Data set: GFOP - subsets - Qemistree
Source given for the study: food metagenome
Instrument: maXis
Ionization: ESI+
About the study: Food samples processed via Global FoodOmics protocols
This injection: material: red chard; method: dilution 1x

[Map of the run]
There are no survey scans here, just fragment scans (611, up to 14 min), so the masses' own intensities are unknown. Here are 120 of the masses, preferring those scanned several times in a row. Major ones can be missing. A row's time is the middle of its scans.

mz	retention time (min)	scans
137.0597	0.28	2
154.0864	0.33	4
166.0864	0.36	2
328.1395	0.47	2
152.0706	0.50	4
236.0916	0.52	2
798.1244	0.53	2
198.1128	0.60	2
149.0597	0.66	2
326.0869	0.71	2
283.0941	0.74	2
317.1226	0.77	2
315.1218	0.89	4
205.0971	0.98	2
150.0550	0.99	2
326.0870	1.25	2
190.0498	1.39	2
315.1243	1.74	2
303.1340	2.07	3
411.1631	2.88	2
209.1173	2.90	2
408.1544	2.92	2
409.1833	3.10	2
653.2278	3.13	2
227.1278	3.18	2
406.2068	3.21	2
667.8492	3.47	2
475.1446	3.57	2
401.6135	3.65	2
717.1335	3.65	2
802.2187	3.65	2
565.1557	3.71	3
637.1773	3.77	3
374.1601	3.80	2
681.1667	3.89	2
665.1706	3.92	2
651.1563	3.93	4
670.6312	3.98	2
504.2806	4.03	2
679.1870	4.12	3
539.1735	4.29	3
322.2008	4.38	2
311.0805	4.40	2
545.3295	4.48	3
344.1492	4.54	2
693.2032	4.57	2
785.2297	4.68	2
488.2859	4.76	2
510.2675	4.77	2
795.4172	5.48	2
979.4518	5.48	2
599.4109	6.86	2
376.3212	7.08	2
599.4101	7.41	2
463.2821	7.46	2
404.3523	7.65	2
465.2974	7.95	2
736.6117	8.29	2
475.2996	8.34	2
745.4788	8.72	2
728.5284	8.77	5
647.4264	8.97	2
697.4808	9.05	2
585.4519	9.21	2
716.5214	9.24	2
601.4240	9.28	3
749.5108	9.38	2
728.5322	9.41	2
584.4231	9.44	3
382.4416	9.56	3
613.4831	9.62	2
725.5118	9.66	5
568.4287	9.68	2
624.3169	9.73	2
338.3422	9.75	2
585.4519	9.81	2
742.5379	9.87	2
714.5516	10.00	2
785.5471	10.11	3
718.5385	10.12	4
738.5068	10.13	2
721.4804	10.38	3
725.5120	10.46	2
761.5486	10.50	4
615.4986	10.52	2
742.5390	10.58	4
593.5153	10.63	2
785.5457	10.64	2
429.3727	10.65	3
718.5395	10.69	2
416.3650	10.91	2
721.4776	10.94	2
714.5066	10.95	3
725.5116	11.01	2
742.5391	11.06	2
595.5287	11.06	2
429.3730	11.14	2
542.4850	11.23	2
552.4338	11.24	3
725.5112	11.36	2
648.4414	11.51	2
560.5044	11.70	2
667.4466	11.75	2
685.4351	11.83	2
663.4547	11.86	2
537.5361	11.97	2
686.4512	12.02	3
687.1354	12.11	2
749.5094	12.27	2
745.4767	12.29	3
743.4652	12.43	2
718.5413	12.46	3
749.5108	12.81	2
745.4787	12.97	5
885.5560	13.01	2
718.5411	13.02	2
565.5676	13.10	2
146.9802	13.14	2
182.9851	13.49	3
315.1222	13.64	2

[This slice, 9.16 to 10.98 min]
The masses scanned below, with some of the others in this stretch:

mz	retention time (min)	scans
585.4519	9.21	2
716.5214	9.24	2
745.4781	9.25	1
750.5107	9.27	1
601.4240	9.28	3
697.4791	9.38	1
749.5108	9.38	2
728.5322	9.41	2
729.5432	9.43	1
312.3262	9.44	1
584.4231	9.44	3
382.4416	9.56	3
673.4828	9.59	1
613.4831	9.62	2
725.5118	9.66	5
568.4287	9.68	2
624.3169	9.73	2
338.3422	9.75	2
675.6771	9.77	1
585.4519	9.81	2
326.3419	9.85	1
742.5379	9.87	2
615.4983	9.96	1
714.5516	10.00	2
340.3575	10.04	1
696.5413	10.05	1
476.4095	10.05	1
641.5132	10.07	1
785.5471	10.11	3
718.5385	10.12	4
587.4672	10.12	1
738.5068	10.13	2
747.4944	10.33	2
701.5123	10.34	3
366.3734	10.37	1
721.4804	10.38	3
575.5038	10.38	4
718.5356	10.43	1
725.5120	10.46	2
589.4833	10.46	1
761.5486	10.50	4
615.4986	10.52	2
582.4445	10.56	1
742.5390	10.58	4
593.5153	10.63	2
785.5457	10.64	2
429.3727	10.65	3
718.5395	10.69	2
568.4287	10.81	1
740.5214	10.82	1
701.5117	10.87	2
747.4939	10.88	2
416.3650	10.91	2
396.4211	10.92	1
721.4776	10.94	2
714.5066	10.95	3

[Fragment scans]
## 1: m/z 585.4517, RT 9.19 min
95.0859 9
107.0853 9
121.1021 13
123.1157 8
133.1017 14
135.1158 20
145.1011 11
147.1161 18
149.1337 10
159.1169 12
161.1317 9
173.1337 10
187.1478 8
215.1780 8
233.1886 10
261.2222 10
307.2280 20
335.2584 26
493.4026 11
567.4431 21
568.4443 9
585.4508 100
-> Ion formula probably C37H61O5+.
Peak assignments:
585.4508 C37H61O5+ precursor
567.4431 C37H59O4+ (loss of H2O)
493.4026 C34H53O2+ (loss of C3H8O3)
335.2584 C21H35O3+
307.2280 C19H31O3+
261.2222 C18H29O+
187.1478 C14H19+
161.1317 C12H17+
159.1169 C12H15+
147.1161 C11H15+
145.1011 C11H13+
133.1017 C10H13+
121.1021 C9H13+
107.0853 C8H11+
95.0859 C7H11+

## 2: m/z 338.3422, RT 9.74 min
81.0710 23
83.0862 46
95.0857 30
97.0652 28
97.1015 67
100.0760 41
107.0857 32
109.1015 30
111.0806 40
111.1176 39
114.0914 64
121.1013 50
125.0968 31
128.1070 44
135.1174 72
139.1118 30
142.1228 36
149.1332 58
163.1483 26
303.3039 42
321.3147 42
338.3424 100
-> Composition C22H44NO+; not identified further. Class: Fatty Acyls.
Peak assignments:
338.3424 C22H44NO+ precursor
321.3147 C22H41O+ (loss of NH3)
303.3039 C22H39+ (loss of H2O + NH3)
163.1483 C12H19+
149.1332 C11H17+
142.1228 C8H16NO+ (loss of C14H28)
139.1118 C9H15O+ (loss of C13H29N)
135.1174 C10H15+
128.1070 C7H14NO+
125.0968 C8H13O+
121.1013 C9H13+
114.0914 C6H12NO+
111.1176 C8H15+
111.0806 C7H11O+
109.1015 C8H13+
107.0857 C8H11+
100.0760 C5H10NO+
97.1015 C7H13+
97.0652 C6H9O+
95.0857 C7H11+
83.0862 C6H11+

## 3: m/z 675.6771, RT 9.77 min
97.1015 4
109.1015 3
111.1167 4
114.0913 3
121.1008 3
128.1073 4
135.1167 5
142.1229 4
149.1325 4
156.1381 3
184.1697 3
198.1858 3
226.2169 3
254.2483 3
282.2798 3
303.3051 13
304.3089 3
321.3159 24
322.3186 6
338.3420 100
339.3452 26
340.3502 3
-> Composition C44H87N2O2+; not identified further.
Peak assignments:
338.3420 C22H44NO+
321.3159 C22H41O+
303.3051 C22H39+
135.1167 C10H15+
111.1167 C8H15+

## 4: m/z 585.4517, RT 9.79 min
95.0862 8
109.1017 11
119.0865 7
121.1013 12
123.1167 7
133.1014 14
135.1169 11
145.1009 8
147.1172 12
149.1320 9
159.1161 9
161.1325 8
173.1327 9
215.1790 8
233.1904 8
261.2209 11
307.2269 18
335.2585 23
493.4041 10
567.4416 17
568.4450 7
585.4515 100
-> Composition C37H61O5+; not identified further. Class: Glycerolipids.
Peak assignments:
585.4515 C37H61O5+ precursor
567.4416 C37H59O4+ (loss of H2O)
493.4041 C34H53O2+ (loss of C3H8O3)
335.2585 C21H35O3+
307.2269 C19H31O3+
261.2209 C18H29O+
233.1904 C16H25O+
215.1790 C16H23+
173.1327 C13H17+
161.1325 C12H17+
159.1161 C12H15+
149.1320 C11H17+
147.1172 C11H15+
145.1009 C11H13+
135.1169 C10H15+
133.1014 C10H13+
123.1167 C9H15+
121.1013 C9H13+
119.0865 C9H11+
109.1017 C8H13+
95.0862 C7H11+

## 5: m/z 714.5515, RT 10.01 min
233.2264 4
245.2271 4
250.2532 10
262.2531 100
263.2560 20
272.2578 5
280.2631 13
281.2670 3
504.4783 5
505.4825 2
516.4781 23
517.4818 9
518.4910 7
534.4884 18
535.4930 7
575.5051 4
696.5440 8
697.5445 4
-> A weak lead: HexCer 34:2;O3, C40H75NO9, [M+H]+.
Peak assignments:
696.5440 C40H74NO8+ (loss of H2O)
534.4884 C34H64NO3+ (loss of C6H12O6)
516.4781 C34H62NO2+ (loss of C6H14O7)
504.4783 C33H62NO2+
280.2631 C18H34NO+
272.2578 C16H34NO2+
262.2531 C18H32N+
250.2532 C17H32N+
245.2271 C18H29+

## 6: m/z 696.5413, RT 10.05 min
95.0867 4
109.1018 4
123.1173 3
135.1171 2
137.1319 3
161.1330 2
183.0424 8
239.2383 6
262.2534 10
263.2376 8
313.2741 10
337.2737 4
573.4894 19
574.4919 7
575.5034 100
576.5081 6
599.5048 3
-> Appears at about the same time as scan 5, and the two masses fit one molecule, C40H75NO9, as [M+H]+ there and [M+H-H2O]+ here. That would make the ion C40H74NO8+.
Peak assignments:
575.5034 C37H67O4+ (loss of C3H7NO4)
573.4894 C37H65O4+ (loss of C3H9NO4)
337.2737 C21H37O3+
313.2741 C19H37O3+
263.2376 C18H31O+
262.2534 C18H32N+
109.1018 C8H13+

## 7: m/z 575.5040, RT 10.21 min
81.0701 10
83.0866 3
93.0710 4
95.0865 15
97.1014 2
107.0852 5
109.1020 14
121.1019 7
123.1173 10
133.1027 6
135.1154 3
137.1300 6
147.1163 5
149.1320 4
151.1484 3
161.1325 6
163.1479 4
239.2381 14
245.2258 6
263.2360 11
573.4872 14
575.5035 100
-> Ion formula probably C37H67O4+.
Peak assignments:
575.5035 C37H67O4+ precursor
263.2360 C18H31O+
245.2258 C18H29+
163.1479 C12H19+
161.1325 C12H17+
151.1484 C11H19+
149.1320 C11H17+
147.1163 C11H15+
123.1173 C9H15+
121.1019 C9H13+
109.1020 C8H13+
107.0852 C8H11+
97.1014 C7H13+
95.0865 C7H11+
81.0701 C6H9+

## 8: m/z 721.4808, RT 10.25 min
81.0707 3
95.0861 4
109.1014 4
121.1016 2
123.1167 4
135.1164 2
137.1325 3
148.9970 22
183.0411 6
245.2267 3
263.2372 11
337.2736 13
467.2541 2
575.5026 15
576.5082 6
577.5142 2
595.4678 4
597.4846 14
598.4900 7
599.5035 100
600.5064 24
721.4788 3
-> C39H71NaO8P+; most likely C39H71O8P as [M+Na]+. No structure assigned. Class: Glycerophospholipids.
Peak assignments:
721.4788 C39H71NaO8P+ precursor
599.5035 C37H68NaO4+ (loss of C2H3O4P)
597.4846 C37H66NaO4+ (loss of C2H5O4P)
337.2736 C21H37O3+
263.2372 C18H31O+
148.9970 C2H7NaO4P+
123.1167 C9H15+
95.0861 C7H11+

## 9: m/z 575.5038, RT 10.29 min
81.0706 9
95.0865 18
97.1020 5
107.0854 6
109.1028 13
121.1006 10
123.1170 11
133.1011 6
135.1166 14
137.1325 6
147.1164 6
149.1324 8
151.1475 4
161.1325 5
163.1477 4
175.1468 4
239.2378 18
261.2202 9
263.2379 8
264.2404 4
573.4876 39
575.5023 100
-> Ion formula probably C37H67O4+.
Peak assignments:
575.5023 C37H67O4+ precursor
263.2379 C18H31O+
239.2378 C16H31O+
163.1477 C12H19+
161.1325 C12H17+
151.1475 C11H19+
149.1324 C11H17+
147.1164 C11H15+
137.1325 C10H17+
135.1166 C10H15+
133.1011 C10H13+
123.1170 C9H15+
121.1006 C9H13+
107.0854 C8H11+
97.1020 C7H13+
95.0865 C7H11+
81.0706 C6H9+

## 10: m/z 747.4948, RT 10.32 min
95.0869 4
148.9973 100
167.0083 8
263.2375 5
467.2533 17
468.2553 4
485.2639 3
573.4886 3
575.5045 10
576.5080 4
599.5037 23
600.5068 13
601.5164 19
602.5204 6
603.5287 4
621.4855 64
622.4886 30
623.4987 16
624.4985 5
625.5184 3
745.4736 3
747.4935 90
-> [M+Na]+ of C41H73O8P; a weak lead is CCCCCC=CCC=CCCCCCCCC(=O)OCC(COP(=O)(O)OCC)OC(=O)CCCCCCCC=CCC=CCCCCC or something close to it. Class: Glycerophospholipids.
Peak assignments:
747.4935 C41H73NaO8P+ precursor
623.4987 C39H68NaO4+ (loss of C2H5O4P)
601.5164 C37H70NaO4+ (loss of C4H3O4P)
575.5045 C37H67O4+ (loss of C4H6NaO4P)
467.2533 C23H41NaO6P+
263.2375 C18H31O+
167.0083 C2H9NaO5P+
148.9973 C2H7NaO4P+

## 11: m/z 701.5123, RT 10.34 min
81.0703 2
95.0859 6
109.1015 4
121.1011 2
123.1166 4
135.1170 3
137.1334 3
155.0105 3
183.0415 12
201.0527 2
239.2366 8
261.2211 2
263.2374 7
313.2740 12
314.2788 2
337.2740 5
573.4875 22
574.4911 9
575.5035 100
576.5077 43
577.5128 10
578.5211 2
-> [M+H]+ of C39H73O8P; a weak lead is 1-palmitoyl-2-linoleoyl-glycero-3-phosphoethanol, CCCCCC=CCC=CCCCCCCCC(=O)OC(COC(=O)CCCCCCCCCCCCCCC)COP(=O)(O)OCC or something close to it. Class: Glycerophospholipids.
Peak assignments:
575.5035 C37H67O4+ (loss of C2H7O4P)
573.4875 C37H65O4+
337.2740 C21H37O3+
313.2740 C19H37O3+
263.2374 C18H31O+
239.2366 C16H31O+
183.0415 C5H12O5P+
109.1015 C8H13+
95.0859 C7H11+

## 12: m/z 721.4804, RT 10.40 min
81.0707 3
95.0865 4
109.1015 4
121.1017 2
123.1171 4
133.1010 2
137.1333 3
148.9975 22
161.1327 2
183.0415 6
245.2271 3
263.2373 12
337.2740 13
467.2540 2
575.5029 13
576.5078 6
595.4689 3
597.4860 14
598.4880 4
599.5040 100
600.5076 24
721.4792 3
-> Ion formula probably C39H71NaO8P+.

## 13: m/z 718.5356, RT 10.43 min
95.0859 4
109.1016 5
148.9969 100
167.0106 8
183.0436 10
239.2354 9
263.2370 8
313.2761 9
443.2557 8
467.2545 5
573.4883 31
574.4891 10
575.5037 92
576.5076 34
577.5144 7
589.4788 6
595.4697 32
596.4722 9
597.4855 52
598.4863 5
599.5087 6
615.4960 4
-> Composition C39H77NO8P+; not identified further.
Peak assignments:
615.4960 C39H67O5+
597.4855 C32H70O7P+ (loss of C7H7NO)
595.4697 C32H68O7P+ (loss of C7H9NO)
575.5037 C37H67O4+
573.4883 C37H65O4+
263.2370 C18H31O+
183.0436 C12H7O2+
167.0106 C4H8O5P+
109.1016 C8H13+
95.0859 C7H11+

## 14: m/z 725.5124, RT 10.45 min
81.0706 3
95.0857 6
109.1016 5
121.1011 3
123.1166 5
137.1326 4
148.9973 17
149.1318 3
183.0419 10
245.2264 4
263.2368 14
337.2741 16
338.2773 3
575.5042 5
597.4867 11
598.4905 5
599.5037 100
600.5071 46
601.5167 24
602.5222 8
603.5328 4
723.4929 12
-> C41H74O8P+; most likely C41H73O8P as [M+H]+. No structure assigned.
Peak assignments:
599.5037 C39H67O4+ (loss of C2H7O4P)
575.5042 C37H67O4+ (loss of C4H7O4P)
337.2741 C21H37O3+
263.2368 C18H31O+
183.0419 C5H12O5P+
123.1166 C9H15+
109.1016 C8H13+
95.0857 C7H11+

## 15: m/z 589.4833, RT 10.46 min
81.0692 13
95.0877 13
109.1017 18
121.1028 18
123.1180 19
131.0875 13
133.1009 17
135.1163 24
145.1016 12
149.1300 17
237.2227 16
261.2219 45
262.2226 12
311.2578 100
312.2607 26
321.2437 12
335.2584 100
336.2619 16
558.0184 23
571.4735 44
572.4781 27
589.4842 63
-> Composition C37H65O5+; not identified further. Class: Glycerolipids.
Peak assignments:
589.4842 C37H65O5+ precursor
572.4781 C37H64O4+•
571.4735 C37H63O4+ (loss of H2O)
335.2584 C21H35O3+
321.2437 C20H33O3+
311.2578 C19H35O3+
261.2219 C18H29O+
145.1016 C11H13+
135.1163 C10H15+
133.1009 C10H13+
109.1017 C8H13+
81.0692 C6H9+

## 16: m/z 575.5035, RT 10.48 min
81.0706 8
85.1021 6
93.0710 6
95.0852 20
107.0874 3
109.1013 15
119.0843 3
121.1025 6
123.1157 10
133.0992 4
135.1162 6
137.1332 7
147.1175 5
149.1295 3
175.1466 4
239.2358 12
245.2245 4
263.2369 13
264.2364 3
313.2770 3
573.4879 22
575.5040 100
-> Ion formula probably C37H67O4+. A better scan would help confirm this.

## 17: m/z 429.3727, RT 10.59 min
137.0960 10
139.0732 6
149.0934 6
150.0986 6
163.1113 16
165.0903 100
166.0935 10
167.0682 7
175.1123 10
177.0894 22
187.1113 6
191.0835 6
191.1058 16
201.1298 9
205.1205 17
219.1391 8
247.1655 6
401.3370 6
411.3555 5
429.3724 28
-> Composition C29H49O2+; not identified further. Class: Prenol lipids. A better scan would help confirm this.
Peak assignments:
429.3724 C29H49O2+ precursor
191.1058 C12H15O2+
187.1113 C13H15O+
175.1123 C12H15O+
165.0903 C10H13O2+
163.1113 C11H15O+
137.0960 C9H13O+

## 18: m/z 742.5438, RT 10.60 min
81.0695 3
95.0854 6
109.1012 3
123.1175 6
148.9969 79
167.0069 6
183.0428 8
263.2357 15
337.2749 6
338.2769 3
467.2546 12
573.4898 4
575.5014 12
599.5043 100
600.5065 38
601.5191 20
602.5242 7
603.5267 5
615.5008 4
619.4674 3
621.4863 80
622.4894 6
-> Fragments with one fitting formula: 123.1175 C9H15+, 95.0854 C7H11+. No formula scored well. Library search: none.

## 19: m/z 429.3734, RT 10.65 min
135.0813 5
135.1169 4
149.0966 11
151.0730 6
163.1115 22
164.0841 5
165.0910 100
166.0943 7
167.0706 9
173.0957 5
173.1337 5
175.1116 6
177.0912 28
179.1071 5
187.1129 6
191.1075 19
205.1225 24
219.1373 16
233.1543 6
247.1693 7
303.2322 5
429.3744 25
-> C29H49O2+; most likely C29H48O2 as [M+H]+. No structure assigned.
Peak assignments:
429.3744 C29H49O2+ precursor
303.2322 C20H31O2+ (loss of C9H18)
247.1693 C16H23O2+ (loss of C13H26)
233.1543 C15H21O2+ (loss of C14H28)
219.1373 C14H19O2+
205.1225 C13H17O2+
191.1075 C12H15O2+
179.1071 C11H15O2+
177.0912 C11H13O2+
175.1116 C12H15O+
173.0957 C12H13O+
165.0910 C10H13O2+
163.1115 C11H15O+
149.0966 C10H13O+
135.1169 C10H15+
135.0813 C9H11O+

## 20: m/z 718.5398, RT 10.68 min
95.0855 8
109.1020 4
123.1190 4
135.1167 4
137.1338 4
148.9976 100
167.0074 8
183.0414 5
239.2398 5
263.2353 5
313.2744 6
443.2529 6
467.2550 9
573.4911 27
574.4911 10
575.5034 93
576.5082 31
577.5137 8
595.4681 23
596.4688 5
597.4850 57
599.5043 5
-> Composition C39H77NO8P+; not identified further. Class: Glycerophospholipids.
Peak assignments:
597.4850 C32H70O7P+ (loss of C7H7NO)
595.4681 C32H68O7P+ (loss of C7H9NO)
575.5034 C37H67O4+
313.2744 C19H37O3+
183.0414 C5H12O5P+
135.1167 C10H15+
109.1020 C8H13+
95.0855 C7H11+

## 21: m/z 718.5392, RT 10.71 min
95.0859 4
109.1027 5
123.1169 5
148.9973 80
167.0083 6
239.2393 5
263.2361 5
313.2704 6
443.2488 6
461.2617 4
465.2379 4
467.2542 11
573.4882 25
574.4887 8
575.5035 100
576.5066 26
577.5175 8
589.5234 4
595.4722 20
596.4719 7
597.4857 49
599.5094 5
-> [M+NH4]+ of C39H73O8P; a weak lead is 1-palmitoyl-2-linoleoyl-glycero-3-phosphoethanol, CCCCCC=CCC=CCCCCCCCC(=O)OC(COC(=O)CCCCCCCCCCCCCCC)COP(=O)(O)OCC or something close to it. Class: Glycerophospholipids.
Peak assignments:
597.4857 C32H70O7P+ (loss of C7H7NO)
577.5175 C37H69O4+ (loss of C2H8NO4P)
575.5035 C37H67O4+
573.4882 C37H65O4+
263.2361 C18H31O+
123.1169 C9H15+
95.0859 C7H11+

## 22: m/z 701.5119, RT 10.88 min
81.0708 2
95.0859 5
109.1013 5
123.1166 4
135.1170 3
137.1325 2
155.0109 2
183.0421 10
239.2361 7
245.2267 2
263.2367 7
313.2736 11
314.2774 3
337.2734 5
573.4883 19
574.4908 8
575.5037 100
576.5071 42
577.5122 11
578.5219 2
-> [M+H]+ of C39H73O8P; a weak lead is 1-palmitoyl-2-linoleoyl-glycero-3-phosphoethanol, CCCCCC=CCC=CCCCCCCCC(=O)OC(COC(=O)CCCCCCCCCCCCCCC)COP(=O)(O)OCC or something close to it. Class: Glycerophospholipids.
Peak assignments:
575.5037 C37H67O4+ (loss of C2H7O4P)
573.4883 C37H65O4+
337.2734 C21H37O3+
313.2736 C19H37O3+
263.2367 C18H31O+
239.2361 C16H31O+
183.0421 C5H12O5P+
109.1013 C8H13+
95.0859 C7H11+

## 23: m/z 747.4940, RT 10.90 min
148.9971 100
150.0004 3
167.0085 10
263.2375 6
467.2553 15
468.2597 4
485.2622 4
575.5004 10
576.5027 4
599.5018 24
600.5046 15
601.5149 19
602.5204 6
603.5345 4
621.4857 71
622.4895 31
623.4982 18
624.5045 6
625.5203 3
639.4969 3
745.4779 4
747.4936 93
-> [M+Na]+ of C41H73O8P; a weak lead is CCCCCC=CCC=CCCCCCCCC(=O)OCC(COP(=O)(O)OCC)OC(=O)CCCCCCCC=CCC=CCCCCC or something close to it.
Peak assignments:
747.4936 C41H73NaO8P+ precursor
601.5149 C37H70NaO4+ (loss of C4H3O4P)
575.5004 C35H68NaO4+ (loss of C6H5O4P)
485.2622 C23H43NaO7P+
263.2375 C18H31O+
167.0085 C2H9NaO5P+
148.9971 C2H7NaO4P+

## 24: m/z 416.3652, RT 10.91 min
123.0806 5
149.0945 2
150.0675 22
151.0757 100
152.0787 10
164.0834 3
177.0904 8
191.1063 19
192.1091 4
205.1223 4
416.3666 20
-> Fragments with one fitting formula: 151.0757 C9H11O2+. Ranked ion formulas (unconfirmed): C24H51NO2P+ 0.18. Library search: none.

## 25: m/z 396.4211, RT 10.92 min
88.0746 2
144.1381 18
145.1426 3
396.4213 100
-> Composition C26H54NO+; not identified further.
Chance of each structure for C26H53NO [M+H]+:
N-octadecyloctanamide, CCCCCCCCCCCCCCCCCCNC(=O)CCCCCCC: 13%
CCCCCCCCCCCCCCCCCCNC(=O)C(CCC)CCC (in silico): 4%
something else: 83%
Peak assignments:
396.4213 C26H54NO+ precursor
144.1381 C8H18NO+

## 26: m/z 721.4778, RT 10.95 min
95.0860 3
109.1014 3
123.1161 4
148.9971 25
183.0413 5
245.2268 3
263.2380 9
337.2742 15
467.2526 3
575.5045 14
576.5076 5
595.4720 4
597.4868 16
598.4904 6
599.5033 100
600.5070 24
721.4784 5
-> C39H71NaO8P+; most likely C39H71O8P as [M+Na]+. No structure assigned. Class: Glycerophospholipids.
Peak assignments:
721.4784 C39H71NaO8P+ precursor
599.5033 C37H68NaO4+ (loss of C2H3O4P)
597.4868 C37H66NaO4+ (loss of C2H5O4P)
575.5045 C37H67O4+ (loss of C2H4NaO4P)
337.2742 C21H37O3+
263.2380 C18H31O+
148.9971 C2H7NaO4P+
123.1161 C9H15+

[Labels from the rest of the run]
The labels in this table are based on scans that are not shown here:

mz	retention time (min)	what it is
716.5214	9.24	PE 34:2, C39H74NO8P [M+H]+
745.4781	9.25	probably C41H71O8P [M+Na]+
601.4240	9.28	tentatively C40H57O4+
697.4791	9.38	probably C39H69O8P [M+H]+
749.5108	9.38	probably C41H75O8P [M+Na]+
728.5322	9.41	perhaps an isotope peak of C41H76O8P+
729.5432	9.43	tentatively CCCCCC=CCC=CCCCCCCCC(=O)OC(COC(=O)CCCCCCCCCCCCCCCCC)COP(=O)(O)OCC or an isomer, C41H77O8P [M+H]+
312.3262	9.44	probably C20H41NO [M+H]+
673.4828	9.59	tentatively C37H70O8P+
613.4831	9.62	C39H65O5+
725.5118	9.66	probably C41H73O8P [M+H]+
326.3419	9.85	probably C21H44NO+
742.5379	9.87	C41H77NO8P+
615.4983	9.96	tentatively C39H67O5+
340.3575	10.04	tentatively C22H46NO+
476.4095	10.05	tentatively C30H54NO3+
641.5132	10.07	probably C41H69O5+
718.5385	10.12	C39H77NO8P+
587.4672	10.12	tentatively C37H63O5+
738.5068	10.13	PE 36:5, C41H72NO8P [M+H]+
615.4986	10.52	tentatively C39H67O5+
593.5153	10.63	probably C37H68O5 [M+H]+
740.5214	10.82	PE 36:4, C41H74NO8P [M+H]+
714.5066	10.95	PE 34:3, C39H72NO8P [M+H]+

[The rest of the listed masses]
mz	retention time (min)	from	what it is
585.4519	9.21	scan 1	tentatively C37H61O5+
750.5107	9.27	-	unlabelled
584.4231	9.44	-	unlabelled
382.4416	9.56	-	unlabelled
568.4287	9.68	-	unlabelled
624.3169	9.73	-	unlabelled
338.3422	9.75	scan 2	C22H44NO+
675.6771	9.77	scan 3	C44H87N2O2+
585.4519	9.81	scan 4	C37H61O5+
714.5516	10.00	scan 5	tentatively HexCer 34:2;O3, C40H75NO9 [M+H]+
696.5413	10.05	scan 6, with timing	probably [M+H-H2O]+ of the molecule that gives 714.5516 (tentatively HexCer 34:2;O3)
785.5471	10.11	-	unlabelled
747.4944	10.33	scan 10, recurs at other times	tentatively CCCCCC=CCC=CCCCCCCCC(=O)OCC(COP(=O)(O)OCC)OC(=O)CCCCCCCC=CCC=CCCCCC or an isomer, C41H73O8P [M+Na]+ (perhaps background, or a peak's tail)
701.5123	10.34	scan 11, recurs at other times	tentatively 1-palmitoyl-2-linoleoyl-glycero-3-phosphoethanol or an isomer, C39H73O8P [M+H]+ (perhaps background, or a peak's tail)
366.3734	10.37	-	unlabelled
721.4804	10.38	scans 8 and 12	probably C39H71O8P [M+Na]+
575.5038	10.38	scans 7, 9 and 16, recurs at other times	tentatively C37H67O4+ (perhaps background, or a peak's tail)
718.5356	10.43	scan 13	C39H77NO8P+
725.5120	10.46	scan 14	probably C41H73O8P [M+H]+
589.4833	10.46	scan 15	C37H65O5+
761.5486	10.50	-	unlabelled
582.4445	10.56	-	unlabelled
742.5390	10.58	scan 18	unlabelled
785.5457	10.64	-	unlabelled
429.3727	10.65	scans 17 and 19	probably C29H48O2 [M+H]+
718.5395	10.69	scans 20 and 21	tentatively 1-palmitoyl-2-linoleoyl-glycero-3-phosphoethanol or an isomer, C39H73O8P [M+NH4]+
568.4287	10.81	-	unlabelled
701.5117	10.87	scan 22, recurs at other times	tentatively 1-palmitoyl-2-linoleoyl-glycero-3-phosphoethanol or an isomer, C39H73O8P [M+H]+ (perhaps background, or a peak's tail)
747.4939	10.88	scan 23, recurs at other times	tentatively CCCCCC=CCC=CCCCCCCCC(=O)OCC(COP(=O)(O)OCC)OC(=O)CCCCCCCC=CCC=CCCCCC or an isomer, C41H73O8P [M+Na]+ (perhaps background, or a peak's tail)
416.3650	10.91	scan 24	unlabelled
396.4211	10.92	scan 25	C26H54NO+
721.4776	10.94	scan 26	probably C39H71O8P [M+Na]+

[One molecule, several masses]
- At 10.00 min, 2 masses probably come from one molecule, tentatively HexCer 34:2;O3 (C40H75NO9): 714.5516 [M+H]+ and 696.5413 [M+H-H2O]+.